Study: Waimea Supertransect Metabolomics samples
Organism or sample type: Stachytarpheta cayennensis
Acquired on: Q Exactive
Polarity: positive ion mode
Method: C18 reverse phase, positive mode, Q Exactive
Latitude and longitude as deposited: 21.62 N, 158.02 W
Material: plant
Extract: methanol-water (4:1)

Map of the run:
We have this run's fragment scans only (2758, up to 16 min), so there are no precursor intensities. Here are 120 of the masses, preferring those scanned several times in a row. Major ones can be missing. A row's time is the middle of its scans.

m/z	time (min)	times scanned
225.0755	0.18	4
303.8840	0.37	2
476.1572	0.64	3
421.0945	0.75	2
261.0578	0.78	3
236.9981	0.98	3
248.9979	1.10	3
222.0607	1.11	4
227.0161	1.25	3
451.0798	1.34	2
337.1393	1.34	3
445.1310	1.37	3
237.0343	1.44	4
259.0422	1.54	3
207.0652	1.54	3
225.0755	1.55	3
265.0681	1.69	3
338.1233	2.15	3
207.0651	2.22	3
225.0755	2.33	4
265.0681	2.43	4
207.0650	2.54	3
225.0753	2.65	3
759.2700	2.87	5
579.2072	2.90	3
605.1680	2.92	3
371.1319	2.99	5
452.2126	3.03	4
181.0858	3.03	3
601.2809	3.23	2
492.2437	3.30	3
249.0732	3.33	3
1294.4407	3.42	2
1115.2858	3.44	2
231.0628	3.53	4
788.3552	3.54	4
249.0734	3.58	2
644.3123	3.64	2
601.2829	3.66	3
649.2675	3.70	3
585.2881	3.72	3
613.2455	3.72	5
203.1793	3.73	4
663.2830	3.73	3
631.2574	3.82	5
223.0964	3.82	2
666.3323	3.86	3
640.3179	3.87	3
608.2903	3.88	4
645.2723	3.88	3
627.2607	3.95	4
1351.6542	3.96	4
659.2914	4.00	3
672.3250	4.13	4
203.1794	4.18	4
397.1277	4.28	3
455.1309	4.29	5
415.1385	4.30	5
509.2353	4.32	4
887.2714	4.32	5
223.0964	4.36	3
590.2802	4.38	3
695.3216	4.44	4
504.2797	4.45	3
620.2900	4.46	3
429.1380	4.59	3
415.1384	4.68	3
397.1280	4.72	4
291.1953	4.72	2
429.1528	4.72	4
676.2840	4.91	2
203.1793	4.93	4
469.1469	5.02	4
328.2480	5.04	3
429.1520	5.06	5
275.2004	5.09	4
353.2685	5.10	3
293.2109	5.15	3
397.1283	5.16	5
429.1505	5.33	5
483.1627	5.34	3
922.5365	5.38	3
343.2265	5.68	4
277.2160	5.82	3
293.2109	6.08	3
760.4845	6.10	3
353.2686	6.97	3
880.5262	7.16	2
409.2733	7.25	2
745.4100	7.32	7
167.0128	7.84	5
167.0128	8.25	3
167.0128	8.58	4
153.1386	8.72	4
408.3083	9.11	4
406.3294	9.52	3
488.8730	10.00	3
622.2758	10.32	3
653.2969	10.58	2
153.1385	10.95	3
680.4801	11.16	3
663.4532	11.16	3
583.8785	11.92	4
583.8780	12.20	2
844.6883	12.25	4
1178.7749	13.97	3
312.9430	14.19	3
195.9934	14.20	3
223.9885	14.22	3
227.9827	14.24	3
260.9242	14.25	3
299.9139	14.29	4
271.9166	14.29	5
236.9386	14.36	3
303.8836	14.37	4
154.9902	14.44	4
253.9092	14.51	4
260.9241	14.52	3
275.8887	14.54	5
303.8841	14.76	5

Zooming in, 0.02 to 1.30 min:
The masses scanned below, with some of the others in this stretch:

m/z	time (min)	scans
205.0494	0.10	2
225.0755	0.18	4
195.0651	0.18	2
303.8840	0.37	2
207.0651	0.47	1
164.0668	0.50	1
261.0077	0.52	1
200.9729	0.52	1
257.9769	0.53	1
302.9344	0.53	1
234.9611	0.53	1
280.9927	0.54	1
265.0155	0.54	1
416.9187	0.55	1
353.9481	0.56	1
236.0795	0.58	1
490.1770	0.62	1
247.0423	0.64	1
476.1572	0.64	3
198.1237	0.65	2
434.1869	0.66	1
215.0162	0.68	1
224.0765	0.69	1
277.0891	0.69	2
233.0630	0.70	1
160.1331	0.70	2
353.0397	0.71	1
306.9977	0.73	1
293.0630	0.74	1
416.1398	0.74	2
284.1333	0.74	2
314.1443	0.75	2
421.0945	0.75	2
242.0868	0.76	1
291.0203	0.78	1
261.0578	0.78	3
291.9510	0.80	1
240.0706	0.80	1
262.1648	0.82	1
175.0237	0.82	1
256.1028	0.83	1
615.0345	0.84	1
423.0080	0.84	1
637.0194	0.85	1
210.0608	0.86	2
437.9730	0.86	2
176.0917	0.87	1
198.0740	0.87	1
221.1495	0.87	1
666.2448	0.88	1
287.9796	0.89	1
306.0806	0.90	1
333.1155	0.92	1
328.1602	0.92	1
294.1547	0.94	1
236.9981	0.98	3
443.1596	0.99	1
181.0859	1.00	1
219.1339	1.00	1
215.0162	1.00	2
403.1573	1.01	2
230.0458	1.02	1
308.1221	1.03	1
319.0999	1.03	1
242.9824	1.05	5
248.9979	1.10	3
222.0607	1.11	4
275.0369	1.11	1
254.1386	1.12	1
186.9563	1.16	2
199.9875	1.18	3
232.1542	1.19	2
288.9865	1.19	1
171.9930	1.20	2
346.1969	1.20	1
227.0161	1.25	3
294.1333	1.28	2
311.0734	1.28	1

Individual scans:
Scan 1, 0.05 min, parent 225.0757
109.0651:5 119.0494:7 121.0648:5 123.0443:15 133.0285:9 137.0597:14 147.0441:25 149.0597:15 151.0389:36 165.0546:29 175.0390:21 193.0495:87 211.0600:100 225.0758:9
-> Composition C11H13O5+; not identified further.
Peak formulas, by exact mass: 225.0758: C11H13O5+ (precursor); 211.0600: C10H11O5+; 193.0495: C10H9O4+; 175.0390: C10H7O3+; 165.0546: C9H9O3+; 151.0389: C8H7O3+; 149.0597: C9H9O2+; 147.0441: C9H7O2+; 137.0597: C8H9O2+; 133.0285: C8H5O2+; 123.0443: C7H7O2+; 121.0648: C8H9O+; 119.0494: C8H7O+; 109.0651: C7H9O+

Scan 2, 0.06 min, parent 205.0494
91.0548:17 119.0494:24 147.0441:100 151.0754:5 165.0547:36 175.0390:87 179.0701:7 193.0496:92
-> Composition C11H9O4+; not identified further.
Peak formulas, by exact mass: 175.0390: C10H7O3+; 147.0441: C9H7O2+; 119.0494: C8H7O+; 91.0548: C7H7+

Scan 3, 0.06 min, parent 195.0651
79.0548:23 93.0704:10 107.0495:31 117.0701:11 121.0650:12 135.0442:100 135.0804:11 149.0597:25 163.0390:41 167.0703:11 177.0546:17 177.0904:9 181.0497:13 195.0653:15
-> Composition C10H11O4+; not identified further.
Peak formulas, by exact mass: 195.0653: C10H11O4+ (precursor); 181.0497: C9H9O4+; 177.0546: C10H9O3+; 167.0703: C9H11O3+; 163.0390: C9H7O3+; 149.0597: C9H9O2+; 135.0442: C8H7O2+; 121.0650: C8H9O+; 117.0701: C9H9+; 107.0495: C7H7O+; 93.0704: C7H9+; 79.0548: C6H7+

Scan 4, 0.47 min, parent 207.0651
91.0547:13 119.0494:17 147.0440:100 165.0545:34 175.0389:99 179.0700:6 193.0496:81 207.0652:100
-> Composition C11H11O4+; not identified further.
Peak formulas, by exact mass: 207.0652: C11H11O4+ (precursor); 193.0496: C10H9O4+; 179.0700: C10H11O3+; 175.0389: C10H7O3+; 165.0545: C9H9O3+; 147.0440: C9H7O2+; 119.0494: C8H7O+; 91.0547: C7H7+

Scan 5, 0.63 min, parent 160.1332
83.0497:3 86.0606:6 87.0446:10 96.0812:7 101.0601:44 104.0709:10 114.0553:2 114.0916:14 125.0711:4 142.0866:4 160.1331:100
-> Composition C8H18NO2+; not identified further.
Peak formulas, by exact mass: 160.1331: C8H18NO2+ (precursor); 114.0916: C6H12NO+; 104.0709: C4H10NO2+; 101.0601: C5H9O2+; 96.0812: C6H10N+; 87.0446: C4H7O2+; 86.0606: C4H8NO+; 83.0497: C5H7O+

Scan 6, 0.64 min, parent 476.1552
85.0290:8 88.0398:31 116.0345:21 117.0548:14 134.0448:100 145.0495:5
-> Precursor ion composition C23H26NO10+; no structure assigned.
Peak formulas, by exact mass: 145.0495: C6H9O4+; 117.0548: C5H9O3+; 85.0290: C4H5O2+

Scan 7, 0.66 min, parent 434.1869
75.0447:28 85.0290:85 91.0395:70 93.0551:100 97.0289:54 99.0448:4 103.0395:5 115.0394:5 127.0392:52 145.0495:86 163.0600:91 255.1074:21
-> Likely formula C15H28O13 ([M+NH4]+, ion C15H32NO13+).
Possible structures for C15H28O13 [M+NH4]+ (probability): OCC(O)COC1OC(COC2OC(CO)C(O)C(O)C2O)C(O)C(O)C1O: 0.09; OCC1OC(OCC(O)COC2OC(CO)C(O)C(O)C2O)C(O)C(O)C1O: 0.05; 2-(D-glucopyranosyloxy)-3-hydroxypropyl D-galactopyranoside, OCC(COC1OC(CO)C(O)C(O)C1O)OC1OC(CO)C(O)C(O)C1O: 0.04; not listed: 0.82
Peak formulas, by exact mass: 255.1074: C9H19O8+; 163.0600: C6H11O5+; 145.0495: C6H9O4+; 127.0392: C6H7O3+; 115.0394: C5H7O3+; 103.0395: C4H7O3+; 99.0448: C5H7O2+; 97.0289: C5H5O2+; 93.0551: C3H9O3+; 91.0395: C3H7O3+; 85.0290: C4H5O2+; 75.0447: C3H7O2+

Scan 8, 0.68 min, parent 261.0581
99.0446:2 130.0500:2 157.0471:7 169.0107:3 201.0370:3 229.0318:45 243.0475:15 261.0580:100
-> Likely formula C8H14O8 ([M+Na]+, ion C8H14NaO8+).
Peak formulas, by exact mass: 261.0580: C8H14NaO8+ (precursor); 243.0475: C8H12NaO7+; 229.0318: C7H10NaO7+; 201.0370: C6H10NaO6+; 169.0107: C5H6NaO5+; 157.0471: C5H10NaO4+; 99.0446: C5H7O2+

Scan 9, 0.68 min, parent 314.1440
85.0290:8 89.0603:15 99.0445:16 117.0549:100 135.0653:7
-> Composition C11H24NO9+; not identified further.
Peak formulas, by exact mass: 135.0653: C5H11O4+; 117.0549: C5H9O3+; 99.0445: C5H7O2+; 89.0603: C4H9O2+; 85.0290: C4H5O2+

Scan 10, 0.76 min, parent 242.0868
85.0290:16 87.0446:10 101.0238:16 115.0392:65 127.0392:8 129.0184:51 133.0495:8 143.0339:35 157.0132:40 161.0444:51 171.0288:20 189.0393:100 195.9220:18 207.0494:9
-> Likely formula C7H12O8 ([M+NH4]+, ion C7H16NO8+).
Possible structures for C7H12O8 [M+NH4]+ (probability): 2,3,5-trihydroxy-4-methoxyhexanedioic acid, COC(C(O)C(=O)O)C(O)C(O)C(=O)O: 0.07; 3,4,5,6-tetrahydroxy-4-methoxyoxane-2-carboxylic acid, COC1(O)C(O)C(O)OC(C(=O)O)C1O: 0.04; 3,4,5,6-tetrahydroxy-3-methoxyoxane-2-carboxylic acid, COC1(O)C(C(=O)O)OC(O)C(O)C1O: 0.04; 2,3,4-trihydroxy-5-methoxyhexanedioic acid, COC(C(=O)O)C(O)C(O)C(O)C(=O)O (in silico): 0.03; not listed: 0.82
Peak formulas, by exact mass: 207.0494: C7H11O7+; 189.0393: C7H9O6+; 171.0288: C7H7O5+; 161.0444: C6H9O5+; 157.0132: C6H5O5+; 143.0339: C6H7O4+; 133.0495: C5H9O4+; 129.0184: C5H5O4+; 127.0392: C6H7O3+; 115.0392: C5H7O3+; 101.0238: C4H5O3+; 87.0446: C4H7O2+; 85.0290: C4H5O2+

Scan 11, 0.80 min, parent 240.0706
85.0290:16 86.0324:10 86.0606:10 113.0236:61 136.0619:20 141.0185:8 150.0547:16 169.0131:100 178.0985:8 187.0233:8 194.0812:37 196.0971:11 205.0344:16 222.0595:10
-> Likely formula C7H10O8 ([M+NH4]+, ion C7H14NO8+).
Peak formulas, by exact mass: 205.0344: C7H9O7+; 187.0233: C7H7O6+; 169.0131: C7H5O5+; 141.0185: C6H5O4+; 113.0236: C5H5O3+; 85.0290: C4H5O2+

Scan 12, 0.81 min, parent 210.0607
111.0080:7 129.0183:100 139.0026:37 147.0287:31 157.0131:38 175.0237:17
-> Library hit: Citric acid; C6H8O7; [M+NH4]+; O=C(O)CC(O)(CC(=O)O)C(=O)O.
Peak formulas, by exact mass: 175.0237: C6H7O6+; 157.0131: C6H5O5+; 147.0287: C5H7O5+; 129.0183: C5H5O4+; 111.0080: C5H3O3+

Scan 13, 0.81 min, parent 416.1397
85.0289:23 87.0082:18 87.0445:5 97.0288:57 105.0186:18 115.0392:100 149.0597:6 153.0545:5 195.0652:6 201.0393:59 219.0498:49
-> Likely formula C14H22O13 ([M+NH4]+, ion C14H26NO13+).
Peak formulas, by exact mass: 219.0498: C8H11O7+; 201.0393: C8H9O6+; 195.0652: C10H11O4+; 153.0545: C8H9O3+; 149.0597: C9H9O2+; 115.0392: C5H7O3+; 105.0186: C3H5O4+; 97.0288: C5H5O2+; 87.0445: C4H7O2+; 87.0082: C3H3O3+; 85.0289: C4H5O2+

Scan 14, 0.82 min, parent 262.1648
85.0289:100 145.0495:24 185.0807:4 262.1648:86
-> Level 3: CAR 5:0;O | C12H23NO5 | [M+H]+. Only the carbons, unsaturation and extra oxygens of the chain are known.
Peak formulas, by exact mass: 262.1648: C12H24NO5+ (precursor); 185.0807: C9H13O4+; 145.0495: C6H9O4+; 85.0289: C4H5O2+

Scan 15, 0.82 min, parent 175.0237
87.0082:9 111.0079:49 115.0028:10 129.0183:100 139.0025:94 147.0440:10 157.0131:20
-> Comes out with scan 12, and together they fit one molecule, C6H8O7, as [M+NH4]+ there and [M+H-H2O]+ here. That would make the ion C6H7O6+.
Peak formulas, by exact mass: 157.0131: C6H5O5+; 129.0183: C5H5O4+; 115.0028: C4H3O4+; 111.0079: C5H3O3+; 87.0082: C3H3O3+

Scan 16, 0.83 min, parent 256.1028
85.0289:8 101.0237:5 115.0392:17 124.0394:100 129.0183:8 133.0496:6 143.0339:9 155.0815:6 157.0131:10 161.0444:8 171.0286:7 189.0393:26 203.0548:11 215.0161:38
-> Comes out with scan 8, and the two masses fit one molecule, C8H14O8, as [M+Na]+ there and [M+NH4]+ here. The ion is then C8H18NO8+.
Peak formulas, by exact mass: 203.0548: C8H11O6+; 189.0393: C7H9O6+; 171.0286: C7H7O5+; 161.0444: C6H9O5+; 157.0131: C6H5O5+; 143.0339: C6H7O4+; 133.0496: C5H9O4+; 129.0183: C5H5O4+; 115.0392: C5H7O3+; 101.0237: C4H5O3+; 85.0289: C4H5O2+

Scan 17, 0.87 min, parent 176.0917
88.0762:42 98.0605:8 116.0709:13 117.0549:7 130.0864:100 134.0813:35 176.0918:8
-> Composition C7H14NO4+; not identified further.
Peak formulas, by exact mass: 176.0918: C7H14NO4+ (precursor); 134.0813: C5H12NO3+; 130.0864: C6H12NO2+; 117.0549: C5H9O3+; 116.0709: C5H10NO2+; 98.0605: C5H8NO+; 88.0762: C4H10NO+

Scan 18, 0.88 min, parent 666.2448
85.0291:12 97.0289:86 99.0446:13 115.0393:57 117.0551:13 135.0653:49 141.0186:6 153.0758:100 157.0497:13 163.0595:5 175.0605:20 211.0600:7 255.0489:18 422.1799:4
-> Likely formula C24H40O20 ([M+NH4]+, ion C24H44NO20+).
Peak formulas, by exact mass: 211.0600: C10H11O5+; 175.0605: C7H11O5+; 163.0595: C6H11O5+; 157.0497: C7H9O4+; 153.0758: C5H13O5+; 141.0186: C6H5O4+; 135.0653: C5H11O4+; 117.0551: C5H9O3+; 115.0393: C5H7O3+; 99.0446: C5H7O2+; 97.0289: C5H5O2+; 85.0291: C4H5O2+

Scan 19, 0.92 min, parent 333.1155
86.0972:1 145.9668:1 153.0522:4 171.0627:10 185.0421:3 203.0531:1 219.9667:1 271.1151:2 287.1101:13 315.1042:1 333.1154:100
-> Likely formula C12H22O9 ([M+Na]+, ion C12H22NaO9+).
Peak formulas, by exact mass: 333.1154: C12H22NaO9+ (precursor); 287.1101: C11H20NaO7+; 271.1151: C11H20NaO6+; 203.0531: C6H12NaO6+; 185.0421: C6H10NaO5+; 171.0627: C6H12NaO4+; 153.0522: C6H10NaO3+

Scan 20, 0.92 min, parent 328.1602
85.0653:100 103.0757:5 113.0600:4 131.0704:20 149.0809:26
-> Appears at about the same time as scan 19, and together they fit one molecule, C12H22O9, as [M+Na]+ there and [M+NH4]+ here. The ion is then C12H26NO9+.
Peak formulas, by exact mass: 149.0809: C6H13O4+; 131.0704: C6H11O3+; 113.0600: C6H9O2+; 103.0757: C5H11O2+; 85.0653: C5H9O+

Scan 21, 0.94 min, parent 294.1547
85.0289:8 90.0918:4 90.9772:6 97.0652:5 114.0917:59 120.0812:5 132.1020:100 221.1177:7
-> Likely formula C12H23NO7 ([M+H]+, ion C12H24NO7+).
Peak formulas, by exact mass: 132.1020: C6H14NO2+; 120.0812: C8H10N+; 114.0917: C6H12NO+; 97.0652: C6H9O+; 90.0918: C4H12NO+; 85.0289: C4H5O2+

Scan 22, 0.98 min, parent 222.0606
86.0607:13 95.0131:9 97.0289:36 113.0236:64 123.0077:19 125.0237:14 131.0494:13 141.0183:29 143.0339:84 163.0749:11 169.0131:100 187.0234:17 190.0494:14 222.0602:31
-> Likely formula C7H8O7 ([M+NH4]+, ion C7H12NO7+).
Peak formulas, by exact mass: 222.0602: C7H12NO7+ (precursor); 187.0234: C7H7O6+; 169.0131: C7H5O5+; 143.0339: C6H7O4+; 141.0183: C6H5O4+; 125.0237: C6H5O3+; 113.0236: C5H5O3+; 97.0289: C5H5O2+; 95.0131: C5H3O2+

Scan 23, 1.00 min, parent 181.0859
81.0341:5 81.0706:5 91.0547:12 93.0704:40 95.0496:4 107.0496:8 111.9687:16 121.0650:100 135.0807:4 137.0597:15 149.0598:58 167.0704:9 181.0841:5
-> Composition C10H13O3+; not identified further.
Peak formulas, by exact mass: 181.0841: C10H13O3+ (precursor); 167.0704: C9H11O3+; 149.0598: C9H9O2+; 137.0597: C8H9O2+; 135.0807: C9H11O+; 121.0650: C8H9O+; 107.0496: C7H7O+; 95.0496: C6H7O+; 93.0704: C7H9+; 91.0547: C7H7+; 81.0706: C6H9+; 81.0341: C5H5O+

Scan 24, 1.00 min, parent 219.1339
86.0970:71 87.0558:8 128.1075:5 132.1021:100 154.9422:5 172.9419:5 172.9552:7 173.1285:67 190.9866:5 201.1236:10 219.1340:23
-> [M+H]+ of C9H18N2O4. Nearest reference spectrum Serylleucine, CC(C)CC(NC(=O)C(N)CO)C(=O)O; the fit is partial, so an isomer is as likely.
Peak formulas, by exact mass: 219.1340: C9H19N2O4+ (precursor); 201.1236: C9H17N2O3+; 173.1285: C8H17N2O2+; 132.1021: C6H14NO2+; 87.0558: C3H7N2O+; 86.0970: C5H12N+

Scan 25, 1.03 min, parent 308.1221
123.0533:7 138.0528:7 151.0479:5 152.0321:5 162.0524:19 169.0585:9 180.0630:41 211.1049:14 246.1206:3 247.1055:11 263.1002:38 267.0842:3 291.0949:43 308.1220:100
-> Likely formula C12H19N3O5 ([M+Na]+, ion C12H19N3NaO5+).
Possible structures for C12H19N3O5 [M+Na]+ (probability): CC(=O)N1CCCC1C(=O)NC(CCC(N)=O)C(=O)O (in silico): 0.20; not listed: 0.80
Peak formulas, by exact mass: 308.1220: C12H19N3NaO5+ (precursor); 291.0949: C12H16N2NaO5+; 263.1002: C11H16N2NaO4+; 247.1055: C11H16N2NaO3+; 211.1049: C8H16N2NaO3+; 180.0630: C7H11NNaO3+; 169.0585: C5H10N2NaO3+; 162.0524: C7H9NNaO2+; 152.0321: C5H7NNaO3+; 151.0479: C5H8N2NaO2+; 138.0528: C5H9NNaO2+; 123.0533: C4H8N2NaO+

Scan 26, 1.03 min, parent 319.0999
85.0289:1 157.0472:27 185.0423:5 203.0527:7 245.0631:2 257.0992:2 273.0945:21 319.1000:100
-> Likely formula C11H20O9 ([M+Na]+, ion C11H20NaO9+).
Peak formulas, by exact mass: 319.1000: C11H20NaO9+ (precursor); 273.0945: C10H18NaO7+; 257.0992: C10H18NaO6+; 245.0631: C8H14NaO7+; 203.0527: C6H12NaO6+; 185.0423: C6H10NaO5+; 157.0472: C5H10NaO4+; 85.0289: C4H5O2+

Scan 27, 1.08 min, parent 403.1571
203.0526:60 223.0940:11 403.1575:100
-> Likely formula C16H28O10 ([M+Na]+, ion C16H28NaO10+).
Peak formulas, by exact mass: 403.1575: C16H28NaO10+ (precursor); 223.0940: C10H16NaO4+; 203.0526: C6H12NaO6+

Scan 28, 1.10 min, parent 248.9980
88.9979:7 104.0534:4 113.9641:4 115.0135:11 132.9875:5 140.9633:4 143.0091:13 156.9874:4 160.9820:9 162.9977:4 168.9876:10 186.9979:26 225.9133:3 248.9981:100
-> Elutes with scan 22, and together they fit one molecule, C7H8O7, as [M+NH4]+ there and [M+2Na-H]+ here. Without that clue: Reads as inorganic or metal-containing ion. A better scan would help confirm this.

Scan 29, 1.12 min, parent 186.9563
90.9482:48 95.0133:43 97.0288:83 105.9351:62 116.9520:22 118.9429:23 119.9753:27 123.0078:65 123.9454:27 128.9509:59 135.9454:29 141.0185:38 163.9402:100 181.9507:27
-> Reads as inorganic or metal-containing ion.

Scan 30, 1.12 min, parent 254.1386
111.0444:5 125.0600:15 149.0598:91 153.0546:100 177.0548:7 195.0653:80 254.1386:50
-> Composition C13H20NO4+; not identified further.
Peak formulas, by exact mass: 254.1386: C13H20NO4+ (precursor); 195.0653: C10H11O4+; 177.0548: C10H9O3+; 153.0546: C8H9O3+; 149.0598: C9H9O2+; 125.0600: C7H9O2+; 111.0444: C6H7O2+

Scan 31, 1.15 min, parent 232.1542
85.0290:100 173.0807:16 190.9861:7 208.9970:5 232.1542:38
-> Level 3: CAR 4:0 | C11H21NO4 | [M+H]+.
Peak formulas, by exact mass: 232.1542: C11H22NO4+ (precursor); 173.0807: C8H13O4+; 85.0290: C4H5O2+

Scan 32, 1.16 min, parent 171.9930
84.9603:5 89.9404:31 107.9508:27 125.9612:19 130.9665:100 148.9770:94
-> Reads as inorganic or metal-containing ion.

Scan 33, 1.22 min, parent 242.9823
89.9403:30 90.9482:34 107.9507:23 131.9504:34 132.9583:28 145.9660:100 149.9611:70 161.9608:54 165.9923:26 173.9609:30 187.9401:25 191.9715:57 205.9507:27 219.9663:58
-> Reads as inorganic or metal-containing ion.

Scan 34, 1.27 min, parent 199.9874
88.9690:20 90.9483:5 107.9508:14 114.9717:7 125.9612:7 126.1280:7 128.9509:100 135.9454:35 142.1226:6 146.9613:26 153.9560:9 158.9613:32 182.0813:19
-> Reads as inorganic or metal-containing ion.

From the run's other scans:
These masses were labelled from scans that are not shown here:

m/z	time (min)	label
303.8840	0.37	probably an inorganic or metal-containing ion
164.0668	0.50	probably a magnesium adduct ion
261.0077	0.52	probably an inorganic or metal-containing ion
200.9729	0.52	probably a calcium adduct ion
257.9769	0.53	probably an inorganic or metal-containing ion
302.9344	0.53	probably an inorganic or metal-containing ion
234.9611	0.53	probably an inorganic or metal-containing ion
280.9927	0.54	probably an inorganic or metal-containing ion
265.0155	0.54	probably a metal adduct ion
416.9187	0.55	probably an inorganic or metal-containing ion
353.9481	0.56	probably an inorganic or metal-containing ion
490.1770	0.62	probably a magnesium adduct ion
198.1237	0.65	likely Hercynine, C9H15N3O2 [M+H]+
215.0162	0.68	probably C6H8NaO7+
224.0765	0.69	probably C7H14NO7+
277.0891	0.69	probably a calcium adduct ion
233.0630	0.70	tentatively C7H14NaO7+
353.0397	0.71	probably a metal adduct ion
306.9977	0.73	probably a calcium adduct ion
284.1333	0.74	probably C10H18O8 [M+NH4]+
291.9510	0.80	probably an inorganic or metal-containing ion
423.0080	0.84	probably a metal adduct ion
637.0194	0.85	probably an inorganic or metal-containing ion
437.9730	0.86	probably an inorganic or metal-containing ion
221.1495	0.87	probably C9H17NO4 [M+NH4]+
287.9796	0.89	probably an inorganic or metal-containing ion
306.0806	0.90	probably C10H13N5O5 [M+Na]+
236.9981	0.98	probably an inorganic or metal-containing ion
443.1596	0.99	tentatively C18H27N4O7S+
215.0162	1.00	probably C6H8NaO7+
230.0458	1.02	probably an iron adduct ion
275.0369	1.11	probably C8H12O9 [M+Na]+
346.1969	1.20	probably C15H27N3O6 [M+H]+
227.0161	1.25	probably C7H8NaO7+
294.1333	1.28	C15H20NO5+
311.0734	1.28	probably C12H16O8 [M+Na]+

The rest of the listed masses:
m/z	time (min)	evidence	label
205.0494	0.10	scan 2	C11H9O4+
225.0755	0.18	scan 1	C11H13O5+
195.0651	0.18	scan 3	C10H11O4+
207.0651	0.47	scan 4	C11H11O4+
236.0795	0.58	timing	probably [M+K]+ of the molecule that gives 198.1237 (likely Hercynine)
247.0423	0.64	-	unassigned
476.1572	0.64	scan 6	C23H26NO10+
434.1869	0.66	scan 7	probably C15H28O13 [M+NH4]+
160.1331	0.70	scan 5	C8H18NO2+
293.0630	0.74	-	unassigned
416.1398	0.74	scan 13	probably C14H22O13 [M+NH4]+
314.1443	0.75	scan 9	C11H24NO9+
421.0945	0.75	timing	probably [M+Na]+ of the molecule that gives 416.1398 (C14H22O13)
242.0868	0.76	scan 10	probably C7H12O8 [M+NH4]+
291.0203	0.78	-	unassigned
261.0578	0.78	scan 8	probably C8H14O8 [M+Na]+
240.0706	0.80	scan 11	probably C7H10O8 [M+NH4]+
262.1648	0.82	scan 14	CAR 5:0;O, C12H23NO5 [M+H]+
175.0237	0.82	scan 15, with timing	probably [M+H-H2O]+ of the molecule that gives 210.0608 (putatively Citric acid)
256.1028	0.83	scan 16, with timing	probably [M+NH4]+ of the molecule that gives 261.0578 (C8H14O8)
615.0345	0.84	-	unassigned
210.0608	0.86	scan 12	putatively Citric acid, C6H8O7 [M+NH4]+
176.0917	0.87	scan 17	C7H14NO4+
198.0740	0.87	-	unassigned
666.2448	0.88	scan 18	probably C24H40O20 [M+NH4]+
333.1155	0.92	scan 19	probably C12H22O9 [M+Na]+
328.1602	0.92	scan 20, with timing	probably [M+NH4]+ of the molecule that gives 333.1155 (C12H22O9)
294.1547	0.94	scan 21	probably C12H23NO7 [M+H]+
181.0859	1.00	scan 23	C10H13O3+
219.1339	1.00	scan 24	tentatively Serylleucine or an isomer, C9H18N2O4 [M+H]+
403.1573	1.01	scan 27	probably C16H28O10 [M+Na]+
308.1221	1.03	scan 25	probably C12H19N3O5 [M+Na]+
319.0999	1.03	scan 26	probably C11H20O9 [M+Na]+
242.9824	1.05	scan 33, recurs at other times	probably an inorganic or metal-containing ion (perhaps background, or a peak's tail)
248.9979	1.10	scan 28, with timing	probably [M+2Na-H]+ of the molecule that gives 222.0607 (C7H8O7)
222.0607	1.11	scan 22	probably C7H8O7 [M+NH4]+
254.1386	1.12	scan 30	C13H20NO4+
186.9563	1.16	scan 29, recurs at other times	probably an inorganic or metal-containing ion (perhaps background, or a peak's tail)
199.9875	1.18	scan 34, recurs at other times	probably an inorganic or metal-containing ion (perhaps background, or a peak's tail)
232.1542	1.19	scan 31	CAR 4:0, C11H21NO4 [M+H]+
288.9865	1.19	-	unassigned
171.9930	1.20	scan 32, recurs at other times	probably an inorganic or metal-containing ion (perhaps background, or a peak's tail)

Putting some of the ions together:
- At 0.65 min, 2 masses probably come from one molecule, likely Hercynine (C9H15N3O2): 198.1237 [M+H]+ and 236.0795 [M+K]+.
- At 0.74 min, 2 masses probably come from one molecule, C14H22O13: 416.1398 [M+NH4]+ and 421.0945 [M+Na]+.
- At 0.78 min, 2 masses probably come from one molecule, C8H14O8: 261.0578 [M+Na]+ and 256.1028 [M+NH4]+.
- At 0.86 min, 2 masses probably come from one molecule, putatively Citric acid (C6H8O7): 210.0608 [M+NH4]+ and 175.0237 [M+H-H2O]+.
- At 0.92 min, 2 masses probably come from one molecule, C12H22O9: 333.1155 [M+Na]+ and 328.1602 [M+NH4]+.
- At 1.11 min, 2 masses probably come from one molecule, C7H8O7: 222.0607 [M+NH4]+ and 248.9979 [M+2Na-H]+.